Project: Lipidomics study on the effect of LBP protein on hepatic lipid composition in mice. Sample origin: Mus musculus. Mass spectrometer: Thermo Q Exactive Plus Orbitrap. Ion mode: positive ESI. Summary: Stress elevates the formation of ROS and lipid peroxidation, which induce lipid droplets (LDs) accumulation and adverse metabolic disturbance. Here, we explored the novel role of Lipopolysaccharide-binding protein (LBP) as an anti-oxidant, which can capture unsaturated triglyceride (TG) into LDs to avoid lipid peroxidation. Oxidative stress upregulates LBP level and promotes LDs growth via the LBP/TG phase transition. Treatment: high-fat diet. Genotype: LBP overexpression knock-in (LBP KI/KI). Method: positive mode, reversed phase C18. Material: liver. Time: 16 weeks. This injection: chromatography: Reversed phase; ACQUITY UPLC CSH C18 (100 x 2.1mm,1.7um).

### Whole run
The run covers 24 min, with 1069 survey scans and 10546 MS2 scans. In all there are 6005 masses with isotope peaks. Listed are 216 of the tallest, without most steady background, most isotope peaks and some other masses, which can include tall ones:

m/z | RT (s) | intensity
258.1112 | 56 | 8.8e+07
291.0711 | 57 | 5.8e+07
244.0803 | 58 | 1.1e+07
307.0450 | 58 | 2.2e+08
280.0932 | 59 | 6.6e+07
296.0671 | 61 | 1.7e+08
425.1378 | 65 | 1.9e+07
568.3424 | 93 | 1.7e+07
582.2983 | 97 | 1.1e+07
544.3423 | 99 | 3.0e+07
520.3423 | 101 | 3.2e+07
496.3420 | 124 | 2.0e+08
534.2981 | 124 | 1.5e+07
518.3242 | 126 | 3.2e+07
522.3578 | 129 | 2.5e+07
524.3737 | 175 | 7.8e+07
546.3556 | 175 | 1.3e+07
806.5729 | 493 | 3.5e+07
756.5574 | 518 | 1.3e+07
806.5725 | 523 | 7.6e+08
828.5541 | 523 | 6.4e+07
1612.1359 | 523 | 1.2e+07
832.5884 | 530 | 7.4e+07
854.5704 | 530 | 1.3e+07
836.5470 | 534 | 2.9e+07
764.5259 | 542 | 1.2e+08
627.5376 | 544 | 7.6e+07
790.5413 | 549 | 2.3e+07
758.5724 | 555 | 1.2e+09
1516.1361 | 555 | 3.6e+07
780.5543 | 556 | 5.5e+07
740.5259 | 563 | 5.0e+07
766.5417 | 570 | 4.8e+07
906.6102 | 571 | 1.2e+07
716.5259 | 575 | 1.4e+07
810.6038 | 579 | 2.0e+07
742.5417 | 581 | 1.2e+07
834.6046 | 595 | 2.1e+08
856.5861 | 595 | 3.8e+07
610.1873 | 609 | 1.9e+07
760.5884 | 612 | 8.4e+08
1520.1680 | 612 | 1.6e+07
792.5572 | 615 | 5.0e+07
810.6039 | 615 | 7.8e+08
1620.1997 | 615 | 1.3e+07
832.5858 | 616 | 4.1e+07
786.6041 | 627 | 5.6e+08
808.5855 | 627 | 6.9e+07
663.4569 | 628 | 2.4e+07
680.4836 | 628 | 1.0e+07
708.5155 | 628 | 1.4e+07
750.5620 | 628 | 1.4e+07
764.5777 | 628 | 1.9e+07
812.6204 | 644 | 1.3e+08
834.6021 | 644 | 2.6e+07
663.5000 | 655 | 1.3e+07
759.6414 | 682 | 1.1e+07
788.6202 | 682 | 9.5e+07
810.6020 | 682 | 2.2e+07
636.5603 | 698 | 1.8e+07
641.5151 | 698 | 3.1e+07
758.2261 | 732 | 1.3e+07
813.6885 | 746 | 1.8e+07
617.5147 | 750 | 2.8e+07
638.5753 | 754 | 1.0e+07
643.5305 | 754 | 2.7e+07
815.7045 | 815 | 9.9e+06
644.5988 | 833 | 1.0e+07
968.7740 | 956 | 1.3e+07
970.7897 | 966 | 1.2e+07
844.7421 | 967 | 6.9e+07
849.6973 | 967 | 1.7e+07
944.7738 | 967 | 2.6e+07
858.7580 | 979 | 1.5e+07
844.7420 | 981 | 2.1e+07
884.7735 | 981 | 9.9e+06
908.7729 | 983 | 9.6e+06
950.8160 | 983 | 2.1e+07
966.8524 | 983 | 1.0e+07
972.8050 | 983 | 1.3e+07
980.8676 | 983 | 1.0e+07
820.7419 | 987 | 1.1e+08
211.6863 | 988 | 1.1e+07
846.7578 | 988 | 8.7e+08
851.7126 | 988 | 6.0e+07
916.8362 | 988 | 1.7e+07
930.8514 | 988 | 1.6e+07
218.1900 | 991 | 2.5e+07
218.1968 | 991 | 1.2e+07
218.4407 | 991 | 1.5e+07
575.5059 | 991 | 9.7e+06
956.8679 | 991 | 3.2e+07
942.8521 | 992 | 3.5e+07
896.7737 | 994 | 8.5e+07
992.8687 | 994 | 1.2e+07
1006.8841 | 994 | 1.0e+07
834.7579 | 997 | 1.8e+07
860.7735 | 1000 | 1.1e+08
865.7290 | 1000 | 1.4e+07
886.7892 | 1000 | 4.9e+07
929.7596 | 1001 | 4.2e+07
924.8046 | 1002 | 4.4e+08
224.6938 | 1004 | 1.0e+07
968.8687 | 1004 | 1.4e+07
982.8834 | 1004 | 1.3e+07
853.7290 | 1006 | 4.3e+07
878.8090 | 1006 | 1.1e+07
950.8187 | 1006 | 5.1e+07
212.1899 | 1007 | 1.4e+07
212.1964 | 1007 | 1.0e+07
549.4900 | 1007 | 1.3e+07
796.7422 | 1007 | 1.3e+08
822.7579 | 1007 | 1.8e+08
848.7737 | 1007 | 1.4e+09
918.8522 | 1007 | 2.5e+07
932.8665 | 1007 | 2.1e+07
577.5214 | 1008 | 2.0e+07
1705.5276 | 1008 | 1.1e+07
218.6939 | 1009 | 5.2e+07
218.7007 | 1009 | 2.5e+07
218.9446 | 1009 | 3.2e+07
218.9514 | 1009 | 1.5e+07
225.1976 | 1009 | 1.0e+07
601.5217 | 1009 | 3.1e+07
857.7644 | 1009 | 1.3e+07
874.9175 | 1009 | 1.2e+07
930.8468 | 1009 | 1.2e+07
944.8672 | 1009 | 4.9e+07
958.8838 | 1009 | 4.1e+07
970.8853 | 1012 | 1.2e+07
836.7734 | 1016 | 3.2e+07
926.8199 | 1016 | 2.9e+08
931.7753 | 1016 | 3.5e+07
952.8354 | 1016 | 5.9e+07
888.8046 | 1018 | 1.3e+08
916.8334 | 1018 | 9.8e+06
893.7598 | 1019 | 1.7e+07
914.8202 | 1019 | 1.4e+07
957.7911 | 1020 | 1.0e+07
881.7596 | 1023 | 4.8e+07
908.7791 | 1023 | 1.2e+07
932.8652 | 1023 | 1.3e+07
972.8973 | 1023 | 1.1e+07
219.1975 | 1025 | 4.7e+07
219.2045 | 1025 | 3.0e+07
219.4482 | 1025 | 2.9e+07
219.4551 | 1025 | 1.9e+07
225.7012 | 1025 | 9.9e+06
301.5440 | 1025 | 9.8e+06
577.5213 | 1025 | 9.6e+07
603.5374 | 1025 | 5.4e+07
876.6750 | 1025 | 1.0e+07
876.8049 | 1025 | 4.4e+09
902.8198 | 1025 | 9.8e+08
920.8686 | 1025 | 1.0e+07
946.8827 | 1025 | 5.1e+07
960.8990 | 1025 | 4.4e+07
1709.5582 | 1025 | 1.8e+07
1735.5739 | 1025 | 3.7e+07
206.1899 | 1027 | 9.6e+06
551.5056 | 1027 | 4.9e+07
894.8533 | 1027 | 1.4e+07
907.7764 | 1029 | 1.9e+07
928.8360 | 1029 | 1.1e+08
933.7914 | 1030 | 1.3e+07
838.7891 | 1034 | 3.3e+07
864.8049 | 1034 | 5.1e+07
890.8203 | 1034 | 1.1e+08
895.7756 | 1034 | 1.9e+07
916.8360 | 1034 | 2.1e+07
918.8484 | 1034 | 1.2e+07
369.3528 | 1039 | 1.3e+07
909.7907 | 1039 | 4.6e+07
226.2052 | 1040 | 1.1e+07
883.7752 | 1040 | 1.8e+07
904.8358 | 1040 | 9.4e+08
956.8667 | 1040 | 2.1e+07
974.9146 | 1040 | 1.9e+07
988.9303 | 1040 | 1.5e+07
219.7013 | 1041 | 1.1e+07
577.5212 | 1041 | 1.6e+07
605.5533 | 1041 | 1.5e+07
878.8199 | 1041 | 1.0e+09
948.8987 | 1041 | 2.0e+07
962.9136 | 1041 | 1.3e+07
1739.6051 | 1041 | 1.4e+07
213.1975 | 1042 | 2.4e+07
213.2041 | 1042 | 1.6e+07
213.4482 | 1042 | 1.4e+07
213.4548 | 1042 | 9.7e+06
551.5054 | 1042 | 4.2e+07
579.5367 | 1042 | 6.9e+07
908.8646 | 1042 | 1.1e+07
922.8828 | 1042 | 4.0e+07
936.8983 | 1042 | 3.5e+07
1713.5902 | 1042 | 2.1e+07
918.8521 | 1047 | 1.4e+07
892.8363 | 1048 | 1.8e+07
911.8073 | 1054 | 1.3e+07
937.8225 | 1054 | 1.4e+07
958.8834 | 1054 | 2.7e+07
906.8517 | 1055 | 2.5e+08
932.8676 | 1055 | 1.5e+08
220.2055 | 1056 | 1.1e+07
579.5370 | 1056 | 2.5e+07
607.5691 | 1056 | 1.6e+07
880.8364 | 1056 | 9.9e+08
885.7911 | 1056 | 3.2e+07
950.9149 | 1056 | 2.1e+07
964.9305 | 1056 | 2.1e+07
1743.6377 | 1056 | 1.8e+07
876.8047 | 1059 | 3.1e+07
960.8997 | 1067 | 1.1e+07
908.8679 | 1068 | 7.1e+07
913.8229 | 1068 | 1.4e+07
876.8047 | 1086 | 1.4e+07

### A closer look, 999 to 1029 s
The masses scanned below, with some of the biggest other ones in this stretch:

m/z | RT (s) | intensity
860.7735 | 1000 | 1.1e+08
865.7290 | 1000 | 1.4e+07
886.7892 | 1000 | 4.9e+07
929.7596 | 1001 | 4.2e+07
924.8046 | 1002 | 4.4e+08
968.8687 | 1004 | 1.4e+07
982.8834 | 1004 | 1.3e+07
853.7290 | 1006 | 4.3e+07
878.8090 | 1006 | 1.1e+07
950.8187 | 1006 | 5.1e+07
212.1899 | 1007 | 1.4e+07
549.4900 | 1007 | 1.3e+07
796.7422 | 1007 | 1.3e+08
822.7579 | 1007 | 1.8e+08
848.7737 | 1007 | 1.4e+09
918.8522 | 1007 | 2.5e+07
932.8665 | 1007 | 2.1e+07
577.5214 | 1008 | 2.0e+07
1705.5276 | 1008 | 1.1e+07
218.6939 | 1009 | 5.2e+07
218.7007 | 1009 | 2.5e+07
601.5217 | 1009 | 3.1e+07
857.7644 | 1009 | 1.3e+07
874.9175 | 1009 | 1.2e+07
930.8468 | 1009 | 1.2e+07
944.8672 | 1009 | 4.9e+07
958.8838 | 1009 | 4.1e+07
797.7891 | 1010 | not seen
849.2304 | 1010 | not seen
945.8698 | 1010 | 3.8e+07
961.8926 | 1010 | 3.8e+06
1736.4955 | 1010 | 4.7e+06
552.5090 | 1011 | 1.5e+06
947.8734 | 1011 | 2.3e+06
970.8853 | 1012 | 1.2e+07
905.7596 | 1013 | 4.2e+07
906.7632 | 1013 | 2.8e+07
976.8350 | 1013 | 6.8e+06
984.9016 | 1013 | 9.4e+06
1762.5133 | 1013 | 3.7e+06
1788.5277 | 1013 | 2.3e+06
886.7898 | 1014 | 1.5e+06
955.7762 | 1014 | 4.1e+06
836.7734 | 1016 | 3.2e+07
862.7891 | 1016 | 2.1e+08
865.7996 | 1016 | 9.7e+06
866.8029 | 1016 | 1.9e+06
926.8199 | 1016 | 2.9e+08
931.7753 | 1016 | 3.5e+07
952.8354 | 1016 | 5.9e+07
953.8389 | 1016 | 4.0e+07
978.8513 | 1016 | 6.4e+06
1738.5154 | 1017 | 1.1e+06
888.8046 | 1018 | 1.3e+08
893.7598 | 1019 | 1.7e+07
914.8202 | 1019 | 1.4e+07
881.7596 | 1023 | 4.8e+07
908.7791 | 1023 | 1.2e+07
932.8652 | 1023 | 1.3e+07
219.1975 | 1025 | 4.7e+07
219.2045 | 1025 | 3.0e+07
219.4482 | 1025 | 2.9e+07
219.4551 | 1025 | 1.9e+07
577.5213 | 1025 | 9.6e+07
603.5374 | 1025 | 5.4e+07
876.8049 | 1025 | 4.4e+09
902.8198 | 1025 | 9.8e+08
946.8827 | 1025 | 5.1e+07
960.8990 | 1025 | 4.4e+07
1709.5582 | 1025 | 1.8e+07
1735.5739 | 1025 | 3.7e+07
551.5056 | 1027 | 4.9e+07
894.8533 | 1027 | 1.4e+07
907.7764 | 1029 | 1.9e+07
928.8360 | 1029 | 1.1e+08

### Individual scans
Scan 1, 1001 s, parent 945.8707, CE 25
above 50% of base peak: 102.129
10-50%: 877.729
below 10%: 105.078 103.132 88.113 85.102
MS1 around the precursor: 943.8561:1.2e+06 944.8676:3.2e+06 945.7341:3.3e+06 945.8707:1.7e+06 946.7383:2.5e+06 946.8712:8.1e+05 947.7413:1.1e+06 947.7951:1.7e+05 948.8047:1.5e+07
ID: Ion formula probably C60H114NO6+. The selected precursor is its M+1 isotope peak. The spectrum may be mixed.

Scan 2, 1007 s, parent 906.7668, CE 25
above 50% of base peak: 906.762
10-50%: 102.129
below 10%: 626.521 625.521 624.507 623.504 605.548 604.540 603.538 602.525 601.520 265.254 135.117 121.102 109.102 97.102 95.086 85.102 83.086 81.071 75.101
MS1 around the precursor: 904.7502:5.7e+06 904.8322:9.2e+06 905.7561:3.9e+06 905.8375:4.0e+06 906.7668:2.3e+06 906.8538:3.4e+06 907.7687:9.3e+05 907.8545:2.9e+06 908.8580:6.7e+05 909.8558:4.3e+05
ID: Ion formula probably C57H102NaO6+. The selected precursor is its M+1 isotope peak. The spectrum may be mixed.

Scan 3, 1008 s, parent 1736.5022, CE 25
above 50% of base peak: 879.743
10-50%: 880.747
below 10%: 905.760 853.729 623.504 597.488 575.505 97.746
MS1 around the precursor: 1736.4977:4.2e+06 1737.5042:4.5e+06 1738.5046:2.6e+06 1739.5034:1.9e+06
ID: Ion formula C110H200NaO12+; adduct and structure open. Another ion of the same compound would help confirm this. Much of the strong signal is not assigned to this ion.

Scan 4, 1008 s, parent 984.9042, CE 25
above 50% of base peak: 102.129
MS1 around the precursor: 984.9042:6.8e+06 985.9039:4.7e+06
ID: Ion formula probably C63H118NO6+.

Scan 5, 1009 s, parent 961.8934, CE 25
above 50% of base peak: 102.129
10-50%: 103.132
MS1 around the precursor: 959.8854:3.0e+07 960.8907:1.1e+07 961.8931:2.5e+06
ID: Ion formula probably C60H117N2O6+. Another ion of the same compound would help confirm this.

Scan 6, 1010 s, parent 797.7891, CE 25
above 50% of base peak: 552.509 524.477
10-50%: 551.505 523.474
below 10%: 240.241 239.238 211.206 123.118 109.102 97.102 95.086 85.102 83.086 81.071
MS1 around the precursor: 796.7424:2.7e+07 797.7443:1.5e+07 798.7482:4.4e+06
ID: Fragments with one fitting formula: 109.102 C8H13+, 95.086 C7H11+, 85.102 C6H13+, 81.071 C6H9+.

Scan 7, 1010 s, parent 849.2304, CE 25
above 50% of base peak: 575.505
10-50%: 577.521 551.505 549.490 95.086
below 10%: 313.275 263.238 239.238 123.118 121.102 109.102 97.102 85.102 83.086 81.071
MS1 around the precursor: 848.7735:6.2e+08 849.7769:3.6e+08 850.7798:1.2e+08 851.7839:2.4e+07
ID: Fragments with one fitting formula: 109.102 C8H13+, 95.086 C7H11+, 83.086 C6H11+, 81.071 C6H9+.

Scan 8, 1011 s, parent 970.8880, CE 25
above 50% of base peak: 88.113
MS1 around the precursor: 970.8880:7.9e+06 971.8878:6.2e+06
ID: Ion formula probably C62H116NO6+. A better scan would help confirm this.

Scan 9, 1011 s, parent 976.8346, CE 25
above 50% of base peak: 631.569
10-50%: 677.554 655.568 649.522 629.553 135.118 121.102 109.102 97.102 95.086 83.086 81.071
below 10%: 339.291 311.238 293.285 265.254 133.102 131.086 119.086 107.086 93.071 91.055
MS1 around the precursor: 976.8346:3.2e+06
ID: Peaks explained: 649.522 C43H69O4+, 631.569 C41H75O4+, 629.553 C41H73O4+. Level 3: TG 60:8 | C63H106O6 | [M+NH4]+.

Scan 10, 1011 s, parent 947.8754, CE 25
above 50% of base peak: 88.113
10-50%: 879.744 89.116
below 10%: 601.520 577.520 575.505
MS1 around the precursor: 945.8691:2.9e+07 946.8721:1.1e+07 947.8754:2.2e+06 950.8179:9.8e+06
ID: Ion formula probably C59H115N2O6+. Another ion of the same compound would help confirm this.

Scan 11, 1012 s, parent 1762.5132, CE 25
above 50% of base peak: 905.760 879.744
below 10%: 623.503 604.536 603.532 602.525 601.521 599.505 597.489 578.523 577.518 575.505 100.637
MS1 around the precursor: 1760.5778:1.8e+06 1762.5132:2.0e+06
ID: Ion formula probably C114H201O12+. Another ion of the same compound would help confirm this. Much of the strong signal is not assigned to this ion.

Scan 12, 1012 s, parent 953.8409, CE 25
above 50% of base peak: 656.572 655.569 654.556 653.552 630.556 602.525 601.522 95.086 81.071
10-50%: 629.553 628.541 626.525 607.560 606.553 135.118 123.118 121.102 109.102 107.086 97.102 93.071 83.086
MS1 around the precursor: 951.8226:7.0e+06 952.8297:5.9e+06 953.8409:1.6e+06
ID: Ion formula C61H110NO6+; adduct and structure open. The selected precursor is its M+1 isotope peak.

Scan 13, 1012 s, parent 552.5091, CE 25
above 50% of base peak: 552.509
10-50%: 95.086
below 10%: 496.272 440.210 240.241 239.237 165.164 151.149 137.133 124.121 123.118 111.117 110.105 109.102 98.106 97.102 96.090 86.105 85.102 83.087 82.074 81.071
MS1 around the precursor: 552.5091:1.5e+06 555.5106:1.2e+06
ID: Ion formula probably C35H67O4+.

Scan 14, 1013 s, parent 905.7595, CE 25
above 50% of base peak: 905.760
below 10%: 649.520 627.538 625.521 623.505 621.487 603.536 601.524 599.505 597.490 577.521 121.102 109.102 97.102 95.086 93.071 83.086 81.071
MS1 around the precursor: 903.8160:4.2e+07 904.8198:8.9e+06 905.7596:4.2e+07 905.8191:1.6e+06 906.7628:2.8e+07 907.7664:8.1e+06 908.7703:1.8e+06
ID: Assigned ions: 649.520 C41H70NaO4+, 599.505 C37H68NaO4+. C57H102NaO6+; most likely C57H102O6 as [M+Na]+. No structure assigned. Class: Glycerolipids.

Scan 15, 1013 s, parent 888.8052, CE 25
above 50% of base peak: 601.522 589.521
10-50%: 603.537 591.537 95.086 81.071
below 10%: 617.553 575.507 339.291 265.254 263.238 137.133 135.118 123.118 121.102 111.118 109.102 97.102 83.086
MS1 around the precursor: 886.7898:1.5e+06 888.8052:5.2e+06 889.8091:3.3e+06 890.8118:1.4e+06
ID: Fragments: 603.537 C39H71O4+, 591.537 C38H71O4+, 109.102 C8H13+, 95.086 C7H11+, 83.086 C6H11+, 81.071 C6H9+. Lipid: TG 53:3 (C56H102O6, [M+NH4]+). Sum composition; the individual chains are not resolved.

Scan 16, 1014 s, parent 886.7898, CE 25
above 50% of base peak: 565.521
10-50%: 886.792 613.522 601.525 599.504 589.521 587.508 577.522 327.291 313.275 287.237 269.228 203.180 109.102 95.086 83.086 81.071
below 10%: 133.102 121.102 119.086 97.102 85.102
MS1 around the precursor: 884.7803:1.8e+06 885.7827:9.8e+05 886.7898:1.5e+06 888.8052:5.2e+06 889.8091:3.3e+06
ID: Assigned product ions: 613.522 C40H69O4+, 95.086 C7H11+. [M+NH4]+ of TG 53:4, C56H100O6 (rule-based lipid annotation). Sum composition; the individual chains are not resolved.

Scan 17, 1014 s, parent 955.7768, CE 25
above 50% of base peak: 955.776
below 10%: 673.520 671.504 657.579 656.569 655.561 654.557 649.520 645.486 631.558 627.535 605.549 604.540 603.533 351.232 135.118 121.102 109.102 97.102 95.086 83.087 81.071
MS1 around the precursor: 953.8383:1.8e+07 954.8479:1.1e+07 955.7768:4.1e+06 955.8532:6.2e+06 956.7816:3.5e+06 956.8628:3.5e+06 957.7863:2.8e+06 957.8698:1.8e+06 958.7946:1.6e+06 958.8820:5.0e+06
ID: Assigned product ions: 673.520 C43H70NaO4+, 671.504 C43H68NaO4+, 627.535 C39H72NaO4+, 95.086 C7H11+. Ion formula C61H104NaO6+; adduct and structure open. Class: Glycerolipids. The spectrum may be mixed.

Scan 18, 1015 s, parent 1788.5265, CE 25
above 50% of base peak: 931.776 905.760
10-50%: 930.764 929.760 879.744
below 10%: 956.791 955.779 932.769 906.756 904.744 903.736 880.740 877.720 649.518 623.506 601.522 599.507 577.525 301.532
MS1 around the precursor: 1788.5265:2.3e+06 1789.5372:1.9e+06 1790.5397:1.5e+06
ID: Elutes with scan 14, and the two masses fit one molecule, C57H102O6, as [M+Na]+ there and [2M+Na]+ here. The ion is then C114H204NaO12+.

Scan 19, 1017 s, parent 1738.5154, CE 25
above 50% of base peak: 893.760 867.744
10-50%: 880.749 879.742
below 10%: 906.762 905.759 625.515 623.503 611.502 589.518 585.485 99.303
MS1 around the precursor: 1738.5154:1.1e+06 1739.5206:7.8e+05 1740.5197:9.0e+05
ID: Ion formula probably C112H201O12+. Another ion of the same compound would help confirm this. Much of the strong signal is not assigned to this ion.

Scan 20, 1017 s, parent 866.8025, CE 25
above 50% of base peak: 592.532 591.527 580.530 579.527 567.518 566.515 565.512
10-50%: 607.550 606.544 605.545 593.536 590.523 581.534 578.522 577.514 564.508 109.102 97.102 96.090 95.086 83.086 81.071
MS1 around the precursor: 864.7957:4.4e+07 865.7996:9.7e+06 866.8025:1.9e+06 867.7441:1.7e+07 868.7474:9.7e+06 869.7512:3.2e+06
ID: Ion formula probably C57H104NO4+. Another ion of the same compound would help confirm this.

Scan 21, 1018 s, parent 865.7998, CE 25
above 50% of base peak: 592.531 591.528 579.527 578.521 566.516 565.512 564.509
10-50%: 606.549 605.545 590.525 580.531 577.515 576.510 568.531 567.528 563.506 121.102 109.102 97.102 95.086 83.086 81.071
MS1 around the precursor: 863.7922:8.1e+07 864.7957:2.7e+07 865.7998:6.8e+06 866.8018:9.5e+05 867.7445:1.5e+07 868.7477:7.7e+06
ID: Ion formula C56H106NaO4+; adduct and structure open. Another ion of the same compound would help confirm this.

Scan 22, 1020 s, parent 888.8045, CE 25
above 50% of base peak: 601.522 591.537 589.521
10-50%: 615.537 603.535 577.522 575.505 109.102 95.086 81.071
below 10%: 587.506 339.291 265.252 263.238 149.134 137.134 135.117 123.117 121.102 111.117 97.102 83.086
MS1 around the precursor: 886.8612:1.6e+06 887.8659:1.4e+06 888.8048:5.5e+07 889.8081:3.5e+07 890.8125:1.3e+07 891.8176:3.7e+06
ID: Fragments: 577.522 C37H69O4+, 95.086 C7H11+, 81.071 C6H9+. triacylglycerol; TG 53:3; C56H102O6; [M+NH4]+. Only the total of carbons and double bonds is known.

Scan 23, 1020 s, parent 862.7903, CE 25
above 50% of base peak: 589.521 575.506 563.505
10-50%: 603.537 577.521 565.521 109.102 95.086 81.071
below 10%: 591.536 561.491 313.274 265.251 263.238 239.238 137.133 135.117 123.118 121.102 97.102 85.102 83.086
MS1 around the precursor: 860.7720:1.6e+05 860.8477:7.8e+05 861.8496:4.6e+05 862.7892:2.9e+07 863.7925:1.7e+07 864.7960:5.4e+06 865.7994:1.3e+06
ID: Assigned product ions: 603.537 C39H71O4+, 577.521 C37H69O4+, 95.086 C7H11+, 81.071 C6H9+. [M+NH4]+ of TG 51:2, C54H100O6 (rule-based lipid annotation). Only the total of carbons and double bonds is known.

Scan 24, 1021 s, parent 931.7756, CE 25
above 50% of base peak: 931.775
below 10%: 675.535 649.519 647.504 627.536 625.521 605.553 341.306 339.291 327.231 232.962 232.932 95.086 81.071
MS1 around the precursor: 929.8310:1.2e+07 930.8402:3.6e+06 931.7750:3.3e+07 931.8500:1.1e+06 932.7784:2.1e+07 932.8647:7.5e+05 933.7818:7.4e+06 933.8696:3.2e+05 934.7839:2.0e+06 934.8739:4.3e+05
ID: Fragment formulas: 647.504 C41H68NaO4+, 627.536 C39H72NaO4+, 625.521 C39H70NaO4+, 605.553 C37H74NaO4+, 339.291 C19H40NaO3+, 327.231 C20H32NaO2+. C59H104NaO6+; most likely C59H104O6 as [M+Na]+. No structure assigned. Class: Glycerolipids.

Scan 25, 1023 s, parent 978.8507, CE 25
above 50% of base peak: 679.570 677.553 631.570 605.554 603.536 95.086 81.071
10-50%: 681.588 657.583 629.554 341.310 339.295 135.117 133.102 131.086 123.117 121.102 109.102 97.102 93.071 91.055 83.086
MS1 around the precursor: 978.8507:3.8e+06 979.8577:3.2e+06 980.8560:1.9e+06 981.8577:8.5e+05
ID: Fragment formulas: 631.570 C41H75O4+, 605.554 C39H73O4+. Ion formula C63H112NO6+; adduct and structure open. Class: Glycerolipids.

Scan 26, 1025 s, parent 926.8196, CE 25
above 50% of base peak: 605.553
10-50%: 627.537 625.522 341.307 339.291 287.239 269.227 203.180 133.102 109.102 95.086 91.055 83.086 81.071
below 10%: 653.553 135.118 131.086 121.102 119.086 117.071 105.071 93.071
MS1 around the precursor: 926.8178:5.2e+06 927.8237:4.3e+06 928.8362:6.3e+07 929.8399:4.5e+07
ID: Elutes with scan 24, and the two masses fit one molecule, C59H104O6, as [M+Na]+ there and [M+NH4]+ here. Assigned ions: 625.522 C41H69O4+, 605.553 C39H73O4+, 341.307 C21H41O3+, 339.291 C21H39O3+. Level 3: TG 56:5 | C59H104O6 | [M+NH4]+. Sum composition; the individual chains are not resolved.

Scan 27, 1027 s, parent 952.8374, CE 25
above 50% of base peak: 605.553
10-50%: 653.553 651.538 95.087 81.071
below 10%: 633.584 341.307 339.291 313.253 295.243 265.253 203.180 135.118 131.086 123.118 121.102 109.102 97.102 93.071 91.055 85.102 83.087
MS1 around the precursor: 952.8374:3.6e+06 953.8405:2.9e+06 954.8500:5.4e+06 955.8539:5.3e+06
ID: Fragments: 651.538 C43H71O4+, 605.553 C39H73O4+, 295.243 C22H31+, 109.102 C8H13+, 95.087 C7H11+, 81.071 C6H9+. Level 3: TG 58:6 | C61H106O6 | [M+NH4]+.

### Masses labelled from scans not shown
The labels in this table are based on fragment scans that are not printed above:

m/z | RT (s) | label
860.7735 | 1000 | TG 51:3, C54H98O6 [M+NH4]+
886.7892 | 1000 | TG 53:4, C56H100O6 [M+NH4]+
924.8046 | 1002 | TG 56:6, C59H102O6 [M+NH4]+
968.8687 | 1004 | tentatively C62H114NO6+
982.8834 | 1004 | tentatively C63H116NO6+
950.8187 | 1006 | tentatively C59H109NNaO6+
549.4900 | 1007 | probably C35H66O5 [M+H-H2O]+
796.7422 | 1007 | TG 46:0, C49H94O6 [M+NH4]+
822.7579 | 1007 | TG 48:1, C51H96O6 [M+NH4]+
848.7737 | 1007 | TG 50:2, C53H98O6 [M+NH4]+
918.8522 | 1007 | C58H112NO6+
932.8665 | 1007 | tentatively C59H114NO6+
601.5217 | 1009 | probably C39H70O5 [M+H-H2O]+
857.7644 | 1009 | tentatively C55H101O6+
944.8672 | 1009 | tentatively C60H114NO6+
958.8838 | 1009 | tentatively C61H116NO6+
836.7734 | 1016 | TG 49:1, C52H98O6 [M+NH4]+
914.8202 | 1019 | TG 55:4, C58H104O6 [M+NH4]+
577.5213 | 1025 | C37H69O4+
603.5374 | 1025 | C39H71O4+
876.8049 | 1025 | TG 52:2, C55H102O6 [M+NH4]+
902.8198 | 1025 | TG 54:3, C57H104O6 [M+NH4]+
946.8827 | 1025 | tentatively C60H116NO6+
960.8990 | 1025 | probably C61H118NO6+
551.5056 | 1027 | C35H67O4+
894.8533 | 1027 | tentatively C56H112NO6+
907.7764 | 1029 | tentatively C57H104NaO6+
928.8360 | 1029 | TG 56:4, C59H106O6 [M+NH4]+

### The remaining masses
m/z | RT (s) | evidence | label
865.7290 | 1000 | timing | probably [M+Na]+ of the molecule that gives 860.7735 (TG 51:3)
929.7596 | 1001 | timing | probably [M+Na]+ of the molecule that gives 924.8046 (TG 56:6)
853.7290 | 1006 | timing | probably [M+Na]+ of the molecule that gives 848.7737 (TG 50:2)
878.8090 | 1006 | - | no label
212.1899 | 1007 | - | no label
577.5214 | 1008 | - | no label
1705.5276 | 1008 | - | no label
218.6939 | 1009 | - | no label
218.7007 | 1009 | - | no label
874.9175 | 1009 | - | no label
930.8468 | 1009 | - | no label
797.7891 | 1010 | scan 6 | no label
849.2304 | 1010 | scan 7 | no label
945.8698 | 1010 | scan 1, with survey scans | probably an isotope peak of 944.8672
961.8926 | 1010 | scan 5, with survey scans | probably an isotope peak of 958.8838, and not the ion that its scan alone suggests
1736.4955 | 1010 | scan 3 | probably C110H200NaO12+ (the spectrum may be mixed)
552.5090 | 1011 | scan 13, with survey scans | probably an isotope peak of 551.5052
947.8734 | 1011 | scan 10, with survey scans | probably an isotope peak of 944.8672, and not the ion that its scan alone suggests
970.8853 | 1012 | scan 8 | tentatively C62H116NO6+
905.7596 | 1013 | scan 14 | probably C57H102O6 [M+Na]+
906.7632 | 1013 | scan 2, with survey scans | probably an isotope peak of 905.7596
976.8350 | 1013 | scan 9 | TG 60:8, C63H106O6 [M+NH4]+
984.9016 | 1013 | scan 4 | tentatively C63H118NO6+
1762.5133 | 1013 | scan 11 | tentatively C114H201O12+ (the spectrum may be mixed)
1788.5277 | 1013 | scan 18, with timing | probably [2M+Na]+ of the molecule that gives 905.7596 (C57H102O6)
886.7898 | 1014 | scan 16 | TG 53:4, C56H100O6 [M+NH4]+
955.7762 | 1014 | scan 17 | C61H104NaO6+ (the spectrum may be mixed)
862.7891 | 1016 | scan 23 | TG 51:2, C54H100O6 [M+NH4]+
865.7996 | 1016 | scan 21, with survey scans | probably an isotope peak of 862.7891, and not the ion that its scan alone suggests
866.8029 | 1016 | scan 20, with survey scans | probably an isotope peak of 862.7891, and not the ion that its scan alone suggests
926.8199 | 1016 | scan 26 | TG 56:5, C59H104O6 [M+NH4]+
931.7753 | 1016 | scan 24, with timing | probably [M+Na]+ of the molecule that gives 926.8199 (TG 56:5)
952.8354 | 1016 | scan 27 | TG 58:6, C61H106O6 [M+NH4]+
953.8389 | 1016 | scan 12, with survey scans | probably an isotope peak of 952.8354
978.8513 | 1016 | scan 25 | C63H112NO6+
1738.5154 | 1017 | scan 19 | tentatively C112H201O12+ (the spectrum may be mixed)
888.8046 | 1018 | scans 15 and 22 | TG 53:3, C56H102O6 [M+NH4]+
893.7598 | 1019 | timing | probably [M+Na]+ of the molecule that gives 888.8046 (TG 53:3)
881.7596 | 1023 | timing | probably [M+Na]+ of the molecule that gives 876.8049 (TG 52:2)
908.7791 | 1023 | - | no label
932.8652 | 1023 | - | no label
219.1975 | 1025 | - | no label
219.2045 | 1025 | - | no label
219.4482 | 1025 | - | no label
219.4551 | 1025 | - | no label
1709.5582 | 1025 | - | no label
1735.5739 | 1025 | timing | probably [2M+NH4]+ of the molecule that gives 876.8049 (TG 52:2)

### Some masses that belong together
- At 1000 s, 2 masses probably come from one molecule, TG 51:3 (C54H98O6): 860.7735 [M+NH4]+ and 865.7290 [M+Na]+.
- At 1002 s, 2 masses probably come from one molecule, TG 56:6 (C59H102O6): 924.8046 [M+NH4]+ and 929.7596 [M+Na]+.
- At 1007 s, 2 masses probably come from one molecule, TG 50:2 (C53H98O6): 848.7737 [M+NH4]+ and 853.7290 [M+Na]+.
- At 1013 s, 2 masses probably come from one molecule, C57H102O6: 905.7596 [M+Na]+ and 1788.5277 [2M+Na]+.
- At 1016 s, 2 masses probably come from one molecule, TG 56:5 (C59H104O6): 926.8199 [M+NH4]+ and 931.7753 [M+Na]+.
- At 1018 s, 2 masses probably come from one molecule, TG 53:3 (C56H102O6): 888.8046 [M+NH4]+ and 893.7598 [M+Na]+.
- At 1025 s, 3 masses probably come from one molecule, TG 52:2 (C55H102O6): 876.8049 [M+NH4]+, 881.7596 [M+Na]+ and 1735.5739 [2M+NH4]+.